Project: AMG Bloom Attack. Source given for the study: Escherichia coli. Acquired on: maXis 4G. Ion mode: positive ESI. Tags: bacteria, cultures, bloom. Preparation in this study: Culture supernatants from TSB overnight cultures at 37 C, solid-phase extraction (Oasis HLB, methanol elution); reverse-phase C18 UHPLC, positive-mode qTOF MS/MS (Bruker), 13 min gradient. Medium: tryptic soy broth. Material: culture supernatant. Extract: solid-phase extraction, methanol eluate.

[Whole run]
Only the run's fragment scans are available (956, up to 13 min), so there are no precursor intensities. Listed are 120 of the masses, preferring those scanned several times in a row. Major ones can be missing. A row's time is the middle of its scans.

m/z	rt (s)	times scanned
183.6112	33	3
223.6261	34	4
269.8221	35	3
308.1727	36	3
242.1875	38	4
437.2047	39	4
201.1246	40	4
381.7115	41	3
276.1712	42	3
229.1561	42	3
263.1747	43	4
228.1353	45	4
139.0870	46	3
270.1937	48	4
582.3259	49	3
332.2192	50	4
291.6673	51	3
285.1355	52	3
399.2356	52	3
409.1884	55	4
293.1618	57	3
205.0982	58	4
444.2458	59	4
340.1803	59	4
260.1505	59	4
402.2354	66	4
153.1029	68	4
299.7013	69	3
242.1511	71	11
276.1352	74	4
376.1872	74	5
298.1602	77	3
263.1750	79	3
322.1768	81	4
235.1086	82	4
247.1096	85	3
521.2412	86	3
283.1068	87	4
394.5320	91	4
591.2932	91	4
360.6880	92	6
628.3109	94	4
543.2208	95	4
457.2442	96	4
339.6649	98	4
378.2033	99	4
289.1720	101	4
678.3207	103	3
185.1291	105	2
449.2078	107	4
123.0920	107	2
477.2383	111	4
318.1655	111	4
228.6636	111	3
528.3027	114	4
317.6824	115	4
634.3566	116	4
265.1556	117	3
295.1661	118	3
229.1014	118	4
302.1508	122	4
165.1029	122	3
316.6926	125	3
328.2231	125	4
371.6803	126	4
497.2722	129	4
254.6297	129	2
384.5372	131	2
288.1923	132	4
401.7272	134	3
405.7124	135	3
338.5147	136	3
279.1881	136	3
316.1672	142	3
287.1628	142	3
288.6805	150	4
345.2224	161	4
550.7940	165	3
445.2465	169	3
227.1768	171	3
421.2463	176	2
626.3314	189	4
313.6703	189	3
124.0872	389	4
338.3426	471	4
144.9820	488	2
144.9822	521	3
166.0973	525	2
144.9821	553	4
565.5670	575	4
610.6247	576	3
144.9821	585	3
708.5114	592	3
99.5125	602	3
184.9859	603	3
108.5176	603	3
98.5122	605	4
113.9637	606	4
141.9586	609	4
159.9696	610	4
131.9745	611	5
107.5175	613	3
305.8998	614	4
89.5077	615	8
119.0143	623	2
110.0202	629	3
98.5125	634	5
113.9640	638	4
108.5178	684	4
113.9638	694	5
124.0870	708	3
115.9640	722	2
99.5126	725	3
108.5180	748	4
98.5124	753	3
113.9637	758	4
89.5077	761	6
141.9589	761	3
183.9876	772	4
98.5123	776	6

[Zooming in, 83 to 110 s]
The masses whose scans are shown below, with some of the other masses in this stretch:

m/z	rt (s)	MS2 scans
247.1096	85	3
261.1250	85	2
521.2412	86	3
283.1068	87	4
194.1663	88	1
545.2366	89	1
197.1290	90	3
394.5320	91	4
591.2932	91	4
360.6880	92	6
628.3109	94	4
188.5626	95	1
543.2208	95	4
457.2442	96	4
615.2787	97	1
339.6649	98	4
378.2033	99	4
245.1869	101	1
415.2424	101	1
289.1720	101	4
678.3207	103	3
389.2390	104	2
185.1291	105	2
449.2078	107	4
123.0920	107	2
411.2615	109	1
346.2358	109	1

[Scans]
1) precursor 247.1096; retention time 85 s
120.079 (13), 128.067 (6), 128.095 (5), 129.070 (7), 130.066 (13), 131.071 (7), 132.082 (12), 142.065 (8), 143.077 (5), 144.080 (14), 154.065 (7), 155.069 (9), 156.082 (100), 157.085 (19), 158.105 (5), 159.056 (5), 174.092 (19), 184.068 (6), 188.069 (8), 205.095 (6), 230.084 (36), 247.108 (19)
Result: Ion C13H15N2O3+, likely [M+H]+ of C13H14N2O3; structure open.

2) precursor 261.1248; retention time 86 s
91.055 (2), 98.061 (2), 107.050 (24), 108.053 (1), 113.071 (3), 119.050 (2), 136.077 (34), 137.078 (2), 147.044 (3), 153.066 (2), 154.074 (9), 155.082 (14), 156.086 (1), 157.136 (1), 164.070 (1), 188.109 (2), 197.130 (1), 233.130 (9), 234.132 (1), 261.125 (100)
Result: C14H16N2O3, [M+H]+: cyclo(tyrosyl-prolyl) or an isomer (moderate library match). O=C1C(Cc2ccc(O)cc2)N=C(O)C2CCCN12.
Assigned peaks:
- 91.055 C7H7+
- 98.061 C5H8NO+
- 107.050 C7H7O+
- 113.071 C5H9N2O+
- 119.050 C8H7O+
- 136.077 C8H10NO+
- 147.044 C9H7O2+
- 153.066 C7H9N2O2+
- 155.082 C7H11N2O2+
- 233.130 C13H17N2O2+
- 261.125 precursor

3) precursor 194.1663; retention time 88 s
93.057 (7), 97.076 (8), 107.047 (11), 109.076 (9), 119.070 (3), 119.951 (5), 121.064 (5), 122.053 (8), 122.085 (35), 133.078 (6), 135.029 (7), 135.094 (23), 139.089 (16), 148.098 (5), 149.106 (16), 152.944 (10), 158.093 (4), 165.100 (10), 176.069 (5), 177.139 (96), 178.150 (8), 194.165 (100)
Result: Ion C11H20N3+, likely [M+H]+ of C11H19N3; structure open. This scan alone may not settle the call. (p = 0.82).
Assigned peaks:
- 97.076 C5H9N2+
- 109.076 C6H9N2+
- 149.106 C9H13N2+
- 177.139 C11H17N2+
- 194.165 precursor

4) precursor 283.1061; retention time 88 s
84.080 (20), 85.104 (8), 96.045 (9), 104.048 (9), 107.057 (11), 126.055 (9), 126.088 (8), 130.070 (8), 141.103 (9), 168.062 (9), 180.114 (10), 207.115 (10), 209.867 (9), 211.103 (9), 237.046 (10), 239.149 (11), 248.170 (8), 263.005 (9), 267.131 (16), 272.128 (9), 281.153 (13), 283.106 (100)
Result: Elutes with scan 2, and together they fit one molecule, C14H16N2O3, as [M+H]+ there and [M+Na]+ here. The ion is then C14H16N2NaO3+.

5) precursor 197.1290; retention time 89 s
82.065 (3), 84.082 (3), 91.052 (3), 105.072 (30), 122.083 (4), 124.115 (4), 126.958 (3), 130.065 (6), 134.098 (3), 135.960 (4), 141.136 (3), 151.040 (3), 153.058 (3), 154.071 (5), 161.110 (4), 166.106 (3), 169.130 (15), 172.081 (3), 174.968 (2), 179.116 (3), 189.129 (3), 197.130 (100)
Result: Best ion formula, uncertain: C10H17N2O2+.

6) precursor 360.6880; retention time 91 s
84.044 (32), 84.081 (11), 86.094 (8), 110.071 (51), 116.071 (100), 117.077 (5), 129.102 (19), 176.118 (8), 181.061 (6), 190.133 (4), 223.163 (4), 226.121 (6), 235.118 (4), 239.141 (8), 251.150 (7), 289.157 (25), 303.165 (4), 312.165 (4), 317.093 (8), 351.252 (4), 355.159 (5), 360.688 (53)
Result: By mass alone: 116.071 C5H10NO2+, 84.081 C5H10N+. No formula scored well. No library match.

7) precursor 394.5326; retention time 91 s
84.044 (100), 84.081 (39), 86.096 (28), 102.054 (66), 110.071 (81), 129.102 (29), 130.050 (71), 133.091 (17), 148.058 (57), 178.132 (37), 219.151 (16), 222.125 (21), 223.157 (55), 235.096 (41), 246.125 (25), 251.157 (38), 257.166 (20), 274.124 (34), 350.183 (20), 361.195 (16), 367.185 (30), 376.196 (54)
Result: By mass alone: 102.054 C4H8NO2+, 86.096 C5H12N+, 84.081 C5H10N+. Possible markers: 86.096 (leucine or isoleucine immonium), 84.081 (lysine or pipecolate immonium). No formula scored well. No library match.

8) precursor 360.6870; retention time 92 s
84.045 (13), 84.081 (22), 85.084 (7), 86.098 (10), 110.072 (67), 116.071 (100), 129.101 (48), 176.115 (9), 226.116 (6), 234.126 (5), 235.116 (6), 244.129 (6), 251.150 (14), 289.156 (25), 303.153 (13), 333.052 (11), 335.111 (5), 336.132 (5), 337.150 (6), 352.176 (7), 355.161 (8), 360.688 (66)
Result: By mass alone: 116.071 C5H10NO2+, 86.098 C5H12N+, 84.081 C5H10N+, 84.045 C4H6NO+. Possible markers: 84.081 (lysine or pipecolate immonium). No formula scored well. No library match.

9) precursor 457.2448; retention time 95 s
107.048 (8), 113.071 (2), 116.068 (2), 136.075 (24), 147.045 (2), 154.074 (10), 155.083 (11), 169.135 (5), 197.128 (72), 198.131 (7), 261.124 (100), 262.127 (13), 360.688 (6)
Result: Tentatively Mabetailiamide, CC(C)C1NC(=O)C2CCCN2C(=O)C(Cc2ccc(O)cc2)NC(=O)C2CCCN2C1=O or a related isomer (C24H32N4O5, [M+H]+). (p = 0.59).
Assigned peaks:
- 107.048 C7H7O+
- 136.075 C8H10NO+
- 155.083 C7H11N2O2+
- 169.135 C9H17N2O+
- 197.128 C10H17N2O2+
- 261.124 C14H17N2O3+

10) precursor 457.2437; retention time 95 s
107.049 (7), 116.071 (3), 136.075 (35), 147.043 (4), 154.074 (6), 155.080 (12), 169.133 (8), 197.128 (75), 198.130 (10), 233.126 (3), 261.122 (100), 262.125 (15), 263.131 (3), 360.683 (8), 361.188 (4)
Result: Tentatively Mabetailiamide, CC(C)C1NC(=O)C2CCCN2C(=O)C(Cc2ccc(O)cc2)NC(=O)C2CCCN2C1=O or a related isomer (C24H32N4O5, [M+H]+). (p = 0.59). Likely class: Carboxylic acids and derivatives.
Assigned peaks:
- 107.049 C7H7O+
- 136.075 C8H10NO+
- 155.080 C7H11N2O2+
- 169.133 C9H17N2O+
- 197.128 C10H17N2O2+
- 261.122 C14H17N2O3+

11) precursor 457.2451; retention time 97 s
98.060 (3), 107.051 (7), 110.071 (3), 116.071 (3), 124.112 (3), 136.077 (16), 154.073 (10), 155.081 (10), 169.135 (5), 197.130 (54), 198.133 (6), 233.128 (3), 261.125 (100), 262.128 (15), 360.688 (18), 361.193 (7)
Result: Tentatively Mabetailiamide, CC(C)C1NC(=O)C2CCCN2C(=O)C(Cc2ccc(O)cc2)NC(=O)C2CCCN2C1=O or a related isomer (C24H32N4O5, [M+H]+). (p = 0.58).
Assigned peaks:
- 136.077 C8H10NO+
- 155.081 C7H11N2O2+
- 197.130 C10H17N2O2+
- 361.193 C23H25N2O2+

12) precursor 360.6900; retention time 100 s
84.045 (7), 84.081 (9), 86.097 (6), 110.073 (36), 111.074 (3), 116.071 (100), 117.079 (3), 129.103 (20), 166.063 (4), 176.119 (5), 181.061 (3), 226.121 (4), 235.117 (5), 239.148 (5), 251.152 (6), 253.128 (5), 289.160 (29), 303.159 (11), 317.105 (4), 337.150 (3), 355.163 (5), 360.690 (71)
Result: By mass alone: 116.071 C5H10NO2+, 86.097 C5H12N+, 84.081 C5H10N+, 84.045 C4H6NO+. No formula scored well. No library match.

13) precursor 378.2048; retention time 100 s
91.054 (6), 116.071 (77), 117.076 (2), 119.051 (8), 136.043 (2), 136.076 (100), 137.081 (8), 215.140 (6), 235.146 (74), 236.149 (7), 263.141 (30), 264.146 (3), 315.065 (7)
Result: Ion C19H28N3O5+, likely [M+H]+ of C19H27N3O5; structure open. (p = 0.96).
Assigned peaks:
- 91.054 C7H7+
- 116.071 C5H10NO2+
- 136.076 C8H10NO+
- 215.140 C10H19N2O3+
Structure candidates for C19H27N3O5 [M+H]+, most likely first:
- Val-Tyr-Pro, CC(C)C(N)C(=O)NC(Cc1ccc(O)cc1)C(=O)N1CCCC1C(=O)O (0.27)
- Tyr-Val-Pro, CC(C)C(NC(=O)C(N)Cc1ccc(O)cc1)C(=O)N1CCCC1C(=O)O (0.20)
- something else (0.53)

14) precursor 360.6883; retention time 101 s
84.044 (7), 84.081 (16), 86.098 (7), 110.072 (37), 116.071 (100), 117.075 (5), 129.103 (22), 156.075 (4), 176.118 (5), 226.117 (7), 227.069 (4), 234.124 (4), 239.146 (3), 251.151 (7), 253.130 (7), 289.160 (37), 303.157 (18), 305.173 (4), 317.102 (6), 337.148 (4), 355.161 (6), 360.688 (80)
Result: By mass alone: 116.071 C5H10NO2+, 86.098 C5H12N+, 84.081 C5H10N+. Possible markers: 84.081 (lysine or pipecolate immonium). No formula scored well. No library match.

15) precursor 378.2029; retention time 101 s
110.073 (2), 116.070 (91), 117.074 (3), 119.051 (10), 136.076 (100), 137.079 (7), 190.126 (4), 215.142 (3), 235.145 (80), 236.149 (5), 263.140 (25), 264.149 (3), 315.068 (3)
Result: Ion C19H28N3O5+, likely [M+H]+ of C19H27N3O5; structure open. (p = 0.97).
Assigned peaks:
- 116.070 C5H10NO2+
- 136.076 C8H10NO+
- 263.140 C14H19N2O3+
Structure candidates for C19H27N3O5 [M+H]+, most likely first:
- Val-Tyr-Pro, CC(C)C(N)C(=O)NC(Cc1ccc(O)cc1)C(=O)N1CCCC1C(=O)O (0.27)
- Tyr-Val-Pro, CC(C)C(NC(=O)C(N)Cc1ccc(O)cc1)C(=O)N1CCCC1C(=O)O (0.20)
- something else (0.53)

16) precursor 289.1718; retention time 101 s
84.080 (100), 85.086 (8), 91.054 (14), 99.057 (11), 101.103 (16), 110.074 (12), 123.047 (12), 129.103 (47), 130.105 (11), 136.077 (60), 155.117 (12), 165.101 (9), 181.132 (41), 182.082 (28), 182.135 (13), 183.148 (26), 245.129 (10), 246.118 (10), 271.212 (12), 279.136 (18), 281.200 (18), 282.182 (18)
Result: By mass alone: 84.080 C5H10N+. Possible markers: 84.080 (lysine or pipecolate immonium). No formula scored well. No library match.

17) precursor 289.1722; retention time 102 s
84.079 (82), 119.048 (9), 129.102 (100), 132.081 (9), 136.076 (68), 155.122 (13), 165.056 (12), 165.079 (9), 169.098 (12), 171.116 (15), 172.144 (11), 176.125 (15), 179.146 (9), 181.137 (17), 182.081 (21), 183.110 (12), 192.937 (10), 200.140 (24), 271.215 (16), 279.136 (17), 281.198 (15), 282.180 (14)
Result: By mass alone: 132.081 C9H10N+, 84.079 C5H10N+. Possible markers: 84.079 (lysine or pipecolate immonium). No formula scored well. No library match.

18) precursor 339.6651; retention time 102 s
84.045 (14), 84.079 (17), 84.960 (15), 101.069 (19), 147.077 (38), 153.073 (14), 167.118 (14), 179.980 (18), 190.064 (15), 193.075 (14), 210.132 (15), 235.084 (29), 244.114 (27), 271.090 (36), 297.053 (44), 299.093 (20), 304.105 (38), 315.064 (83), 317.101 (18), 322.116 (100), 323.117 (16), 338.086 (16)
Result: By mass alone: 101.069 C4H9N2O+, 84.079 C5H10N+, 84.045 C4H6NO+. Possible markers: 84.079 (lysine or pipecolate immonium). No formula scored well. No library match.

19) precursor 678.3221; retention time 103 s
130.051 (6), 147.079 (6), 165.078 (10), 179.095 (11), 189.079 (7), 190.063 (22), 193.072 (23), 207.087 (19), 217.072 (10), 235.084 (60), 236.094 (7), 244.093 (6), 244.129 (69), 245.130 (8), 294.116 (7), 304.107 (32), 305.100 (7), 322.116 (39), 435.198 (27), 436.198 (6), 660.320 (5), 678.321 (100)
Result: Best ion formula, uncertain: C29H44N9O10+. (p = 0.84).
Assigned peaks:
- 147.079 C10H11O+
- 190.063 C14H8N+
- 678.321 precursor

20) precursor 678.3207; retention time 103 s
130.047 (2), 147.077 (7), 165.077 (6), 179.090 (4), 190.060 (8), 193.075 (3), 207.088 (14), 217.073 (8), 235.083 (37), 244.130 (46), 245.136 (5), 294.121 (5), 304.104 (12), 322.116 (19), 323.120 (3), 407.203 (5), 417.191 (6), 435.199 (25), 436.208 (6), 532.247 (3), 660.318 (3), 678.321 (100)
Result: Best ion formula, uncertain: C29H44N9O10+. (p = 0.84).
Assigned peaks:
- 147.077 C5H11N2O3+
- 165.077 C7H9N4O+
- 179.090 C7H15O5+
- 190.060 C9H8N3O2+
- 193.075 C13H9N2+
- 207.088 C9H11N4O2+
- 678.321 precursor

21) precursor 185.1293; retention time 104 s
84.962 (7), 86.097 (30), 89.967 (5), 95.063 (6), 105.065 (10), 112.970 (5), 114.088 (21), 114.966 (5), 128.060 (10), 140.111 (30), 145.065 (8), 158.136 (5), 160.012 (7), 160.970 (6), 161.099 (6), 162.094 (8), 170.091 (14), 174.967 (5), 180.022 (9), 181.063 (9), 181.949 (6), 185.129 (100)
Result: Composition C9H17N2O2+; not identified further. This scan alone may not settle the call.

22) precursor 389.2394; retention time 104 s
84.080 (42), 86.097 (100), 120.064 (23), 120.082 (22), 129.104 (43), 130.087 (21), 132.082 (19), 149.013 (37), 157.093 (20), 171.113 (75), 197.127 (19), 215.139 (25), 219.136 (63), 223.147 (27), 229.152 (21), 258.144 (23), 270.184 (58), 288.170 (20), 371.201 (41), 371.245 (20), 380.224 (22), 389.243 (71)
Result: By mass alone: 120.064 C4H10NO3+, 86.097 C5H12N+, 84.080 C5H10N+. Possible markers: 86.097 (leucine or isoleucine immonium), 84.080 (lysine or pipecolate immonium). No formula scored well. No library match.

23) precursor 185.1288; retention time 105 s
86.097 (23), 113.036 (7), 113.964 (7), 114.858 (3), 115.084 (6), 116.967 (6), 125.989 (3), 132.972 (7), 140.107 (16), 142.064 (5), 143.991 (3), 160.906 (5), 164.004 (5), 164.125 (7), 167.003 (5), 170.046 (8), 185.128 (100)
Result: Ion C9H17N2O2+, likely [M+H]+ of C9H16N2O2; structure open.

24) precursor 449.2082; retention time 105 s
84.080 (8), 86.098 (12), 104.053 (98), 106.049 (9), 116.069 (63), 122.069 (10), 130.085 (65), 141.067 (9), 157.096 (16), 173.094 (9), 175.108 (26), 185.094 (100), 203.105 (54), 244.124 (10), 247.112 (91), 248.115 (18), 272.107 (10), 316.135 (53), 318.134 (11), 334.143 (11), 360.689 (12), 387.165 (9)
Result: [M+H]+ of C18H32N4O7S; probably CSCCC(NC(=O)C(NC(=O)C(N)C(C)O)C(C)O)C(=O)N1CCCC1C(=O)O or a near isomer. (p = 0.76). Likely class: Carboxylic acids and derivatives.
Assigned peaks:
- 84.080 C5H10N+
- 86.098 C5H12N+
- 104.053 C4H10NS+
- 106.049 C3H8NO3+
- 130.085 C6H12NO2+
- 157.096 C7H13N2O2+
- 175.108 C7H15N2O3+
- 247.112 C10H19N2O3S+
- 272.107 C11H18N3O3S+
- 334.143 C13H24N3O5S+
- 387.165 C16H27N4O5S+

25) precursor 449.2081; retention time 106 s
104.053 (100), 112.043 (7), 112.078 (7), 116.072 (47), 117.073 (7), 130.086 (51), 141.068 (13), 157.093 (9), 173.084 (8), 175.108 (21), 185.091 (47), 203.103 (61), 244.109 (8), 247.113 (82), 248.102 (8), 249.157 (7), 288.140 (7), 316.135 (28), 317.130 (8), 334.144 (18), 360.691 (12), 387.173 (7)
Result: [M+H]+ of C18H32N4O7S; probably CSCCC(NC(=O)C(NC(=O)C(N)C(C)O)C(C)O)C(=O)N1CCCC1C(=O)O or a near isomer. (p = 0.76).
Assigned peaks:
- 104.053 C4H10NS+
- 116.072 C5H10NO2+
- 130.086 C6H12NO2+
- 141.068 C11H9+
- 173.084 C6H13N4S+
- 175.108 C7H15N2O3+
- 185.091 C8H13N2O3+
- 203.103 C8H15N2O4+
- 247.113 C15H19OS+
- 334.144 C13H24N3O5S+
- 387.173 C16H27N4O5S+

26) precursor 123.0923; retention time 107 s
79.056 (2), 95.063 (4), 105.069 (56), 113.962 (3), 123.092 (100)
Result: Best ion formula, uncertain: C7H11N2+.

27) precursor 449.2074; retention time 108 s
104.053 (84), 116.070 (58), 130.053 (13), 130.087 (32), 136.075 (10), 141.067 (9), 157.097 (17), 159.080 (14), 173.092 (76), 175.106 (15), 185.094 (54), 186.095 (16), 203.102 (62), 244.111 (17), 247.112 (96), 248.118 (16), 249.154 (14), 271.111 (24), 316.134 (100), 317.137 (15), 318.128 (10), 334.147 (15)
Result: Ion C18H33N4O7S+, likely [M+H]+ of C18H32N4O7S; structure open. (p = 0.79).
Assigned peaks:
- 104.053 C4H10NS+
- 116.070 C5H10NO2+
- 130.087 C6H12NO2+
- 136.075 C8H10NO+
- 157.097 C7H13N2O2+
- 159.080 C11H11O+
- 173.092 C7H13N2O3+
- 175.106 C7H15N2O3+
- 203.102 C8H15N2O4+
- 249.154 C9H21N4O4+
- 271.111 C12H19N2O3S+
Structure candidates for C18H32N4O7S [M+H]+, most likely first:
- CSCCC(NC(=O)C(NC(=O)C(N)C(C)O)C(C)O)C(=O)N1CCCC1C(=O)O (0.37)
- something else (0.63)

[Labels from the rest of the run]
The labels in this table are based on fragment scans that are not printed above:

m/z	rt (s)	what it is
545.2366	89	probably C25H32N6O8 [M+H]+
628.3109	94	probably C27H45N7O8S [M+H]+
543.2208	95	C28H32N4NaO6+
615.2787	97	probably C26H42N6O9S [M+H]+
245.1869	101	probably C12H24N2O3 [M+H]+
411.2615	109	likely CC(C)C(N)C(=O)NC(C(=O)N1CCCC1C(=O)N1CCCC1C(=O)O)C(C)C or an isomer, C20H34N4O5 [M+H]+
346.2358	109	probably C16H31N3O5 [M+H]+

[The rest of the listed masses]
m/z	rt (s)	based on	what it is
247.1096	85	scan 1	probably C13H14N2O3 [M+H]+
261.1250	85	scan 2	tentatively cyclo(tyrosyl-prolyl) or an isomer, C14H16N2O3 [M+H]+
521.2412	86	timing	probably [2M+H]+ of the molecule that gives 261.1250 (tentatively cyclo(tyrosyl-prolyl) or an isomer)
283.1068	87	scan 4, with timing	probably [M+Na]+ of the molecule that gives 261.1250 (tentatively cyclo(tyrosyl-prolyl) or an isomer)
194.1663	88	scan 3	probably C11H19N3 [M+H]+
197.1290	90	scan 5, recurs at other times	tentatively C10H17N2O2+ (perhaps background, or a peak's tail)
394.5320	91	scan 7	not assigned
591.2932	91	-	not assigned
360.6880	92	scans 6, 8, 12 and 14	not assigned
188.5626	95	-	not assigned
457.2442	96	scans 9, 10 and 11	tentatively Mabetailiamide or an isomer, C24H32N4O5 [M+H]+
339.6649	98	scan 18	not assigned
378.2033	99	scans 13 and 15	probably C19H27N3O5 [M+H]+
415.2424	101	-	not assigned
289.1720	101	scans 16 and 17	not assigned
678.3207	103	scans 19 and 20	tentatively C29H44N9O10+
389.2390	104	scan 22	not assigned
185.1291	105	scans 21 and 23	probably C9H16N2O2 [M+H]+
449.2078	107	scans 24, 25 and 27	likely CSCCC(NC(=O)C(NC(=O)C(N)C(C)O)C(C)O)C(=O)N1CCCC1C(=O)O or an isomer, C18H32N4O7S [M+H]+
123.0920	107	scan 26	tentatively C7H11N2+

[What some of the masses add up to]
- At 85 s, 3 masses probably come from one molecule, tentatively cyclo(tyrosyl-prolyl) or an isomer (C14H16N2O3): 261.1250 [M+H]+, 283.1068 [M+Na]+ and 521.2412 [2M+H]+.